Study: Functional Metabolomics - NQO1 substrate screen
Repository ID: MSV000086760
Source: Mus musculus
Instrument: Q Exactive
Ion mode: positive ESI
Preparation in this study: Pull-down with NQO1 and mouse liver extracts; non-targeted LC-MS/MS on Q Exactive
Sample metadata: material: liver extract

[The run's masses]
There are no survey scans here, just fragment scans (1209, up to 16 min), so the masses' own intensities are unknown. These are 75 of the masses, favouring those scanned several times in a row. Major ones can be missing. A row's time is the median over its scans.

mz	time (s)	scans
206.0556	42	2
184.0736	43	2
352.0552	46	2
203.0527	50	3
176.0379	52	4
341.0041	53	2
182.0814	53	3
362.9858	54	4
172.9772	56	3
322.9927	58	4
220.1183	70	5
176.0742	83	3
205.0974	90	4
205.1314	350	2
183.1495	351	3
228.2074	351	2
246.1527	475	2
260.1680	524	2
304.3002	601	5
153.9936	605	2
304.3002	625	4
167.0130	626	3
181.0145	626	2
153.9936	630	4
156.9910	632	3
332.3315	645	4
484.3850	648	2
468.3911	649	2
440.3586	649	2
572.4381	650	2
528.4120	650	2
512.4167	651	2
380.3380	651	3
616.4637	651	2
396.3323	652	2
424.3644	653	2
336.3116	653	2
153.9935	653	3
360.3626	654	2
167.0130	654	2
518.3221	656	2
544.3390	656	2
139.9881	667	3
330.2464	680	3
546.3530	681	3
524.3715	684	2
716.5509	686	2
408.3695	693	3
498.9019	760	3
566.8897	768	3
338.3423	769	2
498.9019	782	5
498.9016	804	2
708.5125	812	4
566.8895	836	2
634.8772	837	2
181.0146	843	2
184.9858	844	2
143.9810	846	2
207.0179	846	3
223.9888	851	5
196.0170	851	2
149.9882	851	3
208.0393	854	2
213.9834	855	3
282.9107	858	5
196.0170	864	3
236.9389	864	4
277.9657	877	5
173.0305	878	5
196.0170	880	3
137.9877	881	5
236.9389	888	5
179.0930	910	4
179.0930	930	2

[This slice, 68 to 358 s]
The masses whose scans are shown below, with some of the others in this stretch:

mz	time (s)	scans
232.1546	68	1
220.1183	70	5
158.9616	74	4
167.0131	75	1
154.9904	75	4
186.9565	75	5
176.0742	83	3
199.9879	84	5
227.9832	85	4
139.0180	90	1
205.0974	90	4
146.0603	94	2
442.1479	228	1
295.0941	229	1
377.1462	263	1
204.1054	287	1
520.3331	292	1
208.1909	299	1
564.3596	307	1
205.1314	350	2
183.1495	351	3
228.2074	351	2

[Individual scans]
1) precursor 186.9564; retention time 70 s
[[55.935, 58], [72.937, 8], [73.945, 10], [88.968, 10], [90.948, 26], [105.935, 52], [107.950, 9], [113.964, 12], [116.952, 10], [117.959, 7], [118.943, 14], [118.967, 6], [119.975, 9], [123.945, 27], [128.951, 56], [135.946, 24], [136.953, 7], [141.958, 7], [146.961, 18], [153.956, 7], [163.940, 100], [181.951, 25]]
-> Likely inorganic or metal-containing ion. Confidence 0.80.

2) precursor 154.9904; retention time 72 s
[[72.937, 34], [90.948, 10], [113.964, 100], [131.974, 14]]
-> Likely inorganic or metal-containing ion. Confidence 0.80.

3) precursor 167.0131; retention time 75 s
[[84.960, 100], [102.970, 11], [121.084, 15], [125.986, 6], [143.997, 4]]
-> Likely inorganic or metal-containing ion. Confidence 0.80.

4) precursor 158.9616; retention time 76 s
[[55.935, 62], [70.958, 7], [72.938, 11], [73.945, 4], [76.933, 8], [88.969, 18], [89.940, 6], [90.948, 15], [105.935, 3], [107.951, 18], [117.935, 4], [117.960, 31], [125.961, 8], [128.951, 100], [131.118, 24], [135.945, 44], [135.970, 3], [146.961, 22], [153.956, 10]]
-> Likely salt cluster ion. Confidence 0.80.

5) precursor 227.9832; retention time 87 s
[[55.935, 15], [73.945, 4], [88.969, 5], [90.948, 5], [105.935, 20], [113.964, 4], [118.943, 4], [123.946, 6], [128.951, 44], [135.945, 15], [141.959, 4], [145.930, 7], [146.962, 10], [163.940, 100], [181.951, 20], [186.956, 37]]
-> Likely inorganic or metal-containing ion. Confidence 0.80.

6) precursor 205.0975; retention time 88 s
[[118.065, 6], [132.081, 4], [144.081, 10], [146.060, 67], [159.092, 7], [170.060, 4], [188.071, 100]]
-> Level 2: Tryptophan | C11H12N2O2 | [M+H]+ | NC(Cc1c[nH]c2ccccc12)C(=O)O The spectrum does not separate it from O=C(O)CNCc1c[nH]c2ccccc12.
Assigned peaks:
  m/z 118.065 C8H8N+ (loss of C3H5NO2)
  m/z 132.081 C9H10N+ (loss of C2H3NO2)
  m/z 144.081 C10H10N+ (loss of CH3NO2)
  m/z 146.060 C9H8NO+ (loss of C2H5NO)
  m/z 159.092 C10H11N2+ (loss of CH2O2)
  m/z 170.060 C11H8NO+ (loss of H2O + NH3)
  m/z 188.071 C11H10NO2+ (loss of NH3)

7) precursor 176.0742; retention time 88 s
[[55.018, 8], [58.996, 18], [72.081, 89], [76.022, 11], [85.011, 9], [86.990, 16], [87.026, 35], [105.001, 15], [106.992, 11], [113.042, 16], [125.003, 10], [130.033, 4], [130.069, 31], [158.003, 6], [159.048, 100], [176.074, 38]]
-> Ion C7H14NO2S+, likely [M+H]+ of C7H13NO2S; structure open. Confidence 1.00.
Ranked candidates for C7H13NO2S [M+H]+:
  0.42 2-propyl-1,3-thiazolidine-4-carboxylic acid, CCCC1NC(C(=O)O)CS1
  0.15 2-propan-2-yl-1,3-thiazolidine-4-carboxylic acid, CC(C)C1NC(C(=O)O)CS1
  0.43 something else
Assigned peaks:
  m/z 55.018 C3H3O+ (loss of C4H11NOS)
  m/z 58.996 C2H3S+ (loss of C5H11NO2)
  m/z 72.081 C4H10N+ (loss of C3H4O2S)
  m/z 76.022 C2H6NS+ (loss of C5H8O2)
  m/z 85.011 C4H5S+ (loss of C3H9NO2)
  m/z 86.990 C3H3OS+ (loss of C4H11NO)
  m/z 87.026 C4H7S+ (loss of C3H7NO2)
  m/z 105.001 C3H5O2S+ (loss of C4H9N)
  m/z 113.042 C6H9S+ (loss of CH5NO2)
  m/z 130.069 C6H12NS+ (loss of CH2O2)
  m/z 159.048 C7H11O2S+ (loss of NH3)
  m/z 176.074 C7H14NO2S+ precursor

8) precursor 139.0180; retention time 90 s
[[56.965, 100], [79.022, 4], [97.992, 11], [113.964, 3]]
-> Likely calcium adduct ion: CaC4H7N2O+. This scan alone may not settle the call. Confidence 0.91.

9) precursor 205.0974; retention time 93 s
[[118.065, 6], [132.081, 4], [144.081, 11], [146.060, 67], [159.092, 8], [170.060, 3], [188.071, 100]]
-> Putatively Tryptophan (C11H12N2O2, [M+H]+): [nH]1cc(CC(N)C(=O)O)c2ccccc12 Could also be O=C(O)CNCc1c[nH]c2ccccc12.
Assigned peaks:
  m/z 118.065 C8H8N+ (loss of C3H5NO2)
  m/z 132.081 C9H10N+ (loss of C2H3NO2)
  m/z 144.081 C10H10N+ (loss of CH3NO2)
  m/z 146.060 C9H8NO+ (loss of C2H5NO)
  m/z 159.092 C10H11N2+ (loss of CH2O2)
  m/z 170.060 C11H8NO+ (loss of H2O + NH3)
  m/z 188.071 C11H10NO2+ (loss of NH3)

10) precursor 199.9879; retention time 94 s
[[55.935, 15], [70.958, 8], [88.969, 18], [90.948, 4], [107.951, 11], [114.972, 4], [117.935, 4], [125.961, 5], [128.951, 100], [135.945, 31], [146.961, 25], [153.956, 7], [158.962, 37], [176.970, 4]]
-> Likely inorganic or metal-containing ion. Confidence 0.80.

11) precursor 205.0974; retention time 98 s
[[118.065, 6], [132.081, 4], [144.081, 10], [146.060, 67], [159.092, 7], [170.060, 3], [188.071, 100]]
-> Tryptophan, C11H12N2O2, [M+H]+, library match (level 2). SMILES NC(Cc1c[nH]c2ccccc12)C(=O)O Ambiguous: O=C(O)CNCc1c[nH]c2ccccc12 fits too.
Assigned peaks:
  m/z 118.065 C8H8N+ (loss of C3H5NO2)
  m/z 132.081 C9H10N+ (loss of C2H3NO2)
  m/z 144.081 C10H10N+ (loss of CH3NO2)
  m/z 146.060 C9H8NO+ (loss of C2H5NO)
  m/z 159.092 C10H11N2+ (loss of CH2O2)
  m/z 170.060 C11H8NO+ (loss of H2O + NH3)
  m/z 188.071 C11H10NO2+ (loss of NH3)

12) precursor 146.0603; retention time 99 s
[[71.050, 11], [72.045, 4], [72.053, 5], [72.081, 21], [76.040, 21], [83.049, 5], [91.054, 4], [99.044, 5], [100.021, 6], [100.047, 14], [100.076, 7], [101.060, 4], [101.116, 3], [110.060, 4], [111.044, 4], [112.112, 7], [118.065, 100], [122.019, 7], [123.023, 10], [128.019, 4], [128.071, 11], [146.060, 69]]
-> Composition C9H8NO+; not identified further. Possibly formed in the source. Confidence 1.00.
Assigned peaks:
  m/z 118.065 C8H8N+ (loss of CO)
  m/z 146.060 C9H8NO+ precursor

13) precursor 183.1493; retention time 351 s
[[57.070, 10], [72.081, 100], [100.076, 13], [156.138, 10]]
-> Composition C10H19N2O+; not identified further. Confidence 1.00.
Assigned peaks:
  m/z 57.070 C4H9+ (loss of C6H10N2O)
  m/z 72.081 C4H10N+ (loss of C6H9NO)
  m/z 100.076 C5H10NO+ (loss of C5H9N)
  m/z 156.138 C9H18NO+ (loss of HCN)

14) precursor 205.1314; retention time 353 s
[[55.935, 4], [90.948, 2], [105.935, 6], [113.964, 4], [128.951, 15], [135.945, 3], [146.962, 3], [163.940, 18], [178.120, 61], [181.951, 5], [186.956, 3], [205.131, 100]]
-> Composition C10H18N2NaO+; not identified further. Another ion of the same compound would help confirm this. Confidence 0.98.
Assigned peaks:
  m/z 178.120 C9H17NNaO+ (loss of HCN)
  m/z 205.131 C10H18N2NaO+ precursor

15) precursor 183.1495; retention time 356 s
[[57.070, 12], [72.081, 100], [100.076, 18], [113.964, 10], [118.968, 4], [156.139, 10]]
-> Composition C10H19N2O+; not identified further. Confidence 1.00.
Assigned peaks:
  m/z 57.070 C4H9+ (loss of C6H10N2O)
  m/z 72.081 C4H10N+ (loss of C6H9NO)
  m/z 100.076 C5H10NO+ (loss of C5H9N)
  m/z 156.139 C9H18NO+ (loss of HCN)

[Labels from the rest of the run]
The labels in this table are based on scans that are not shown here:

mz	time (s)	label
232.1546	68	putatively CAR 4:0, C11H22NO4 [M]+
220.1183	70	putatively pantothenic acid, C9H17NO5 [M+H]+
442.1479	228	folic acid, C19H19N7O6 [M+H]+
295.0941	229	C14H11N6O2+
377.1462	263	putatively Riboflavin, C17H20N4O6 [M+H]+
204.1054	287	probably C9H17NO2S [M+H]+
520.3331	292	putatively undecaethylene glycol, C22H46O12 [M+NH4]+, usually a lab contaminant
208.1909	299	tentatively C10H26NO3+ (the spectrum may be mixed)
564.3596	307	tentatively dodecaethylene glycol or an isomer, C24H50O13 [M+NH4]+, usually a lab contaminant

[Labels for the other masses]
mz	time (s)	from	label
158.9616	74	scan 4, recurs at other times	probably a salt cluster ion (perhaps background, or a peak's tail)
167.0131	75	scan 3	probably an inorganic or metal-containing ion
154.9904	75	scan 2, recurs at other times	probably an inorganic or metal-containing ion (perhaps background, or a peak's tail)
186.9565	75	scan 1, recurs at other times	probably an inorganic or metal-containing ion (perhaps background, or a peak's tail)
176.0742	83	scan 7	probably C7H13NO2S [M+H]+
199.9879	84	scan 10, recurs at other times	probably an inorganic or metal-containing ion (perhaps background, or a peak's tail)
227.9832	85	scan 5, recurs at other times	probably an inorganic or metal-containing ion (perhaps background, or a peak's tail)
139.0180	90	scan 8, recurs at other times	probably a calcium adduct ion (perhaps background, or a peak's tail)
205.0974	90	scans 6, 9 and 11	putatively Tryptophan or an isomer, C11H12N2O2 [M+H]+
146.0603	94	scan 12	C9H8NO+
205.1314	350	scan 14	probably C10H18N2NaO+
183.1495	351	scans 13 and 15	C10H19N2O+
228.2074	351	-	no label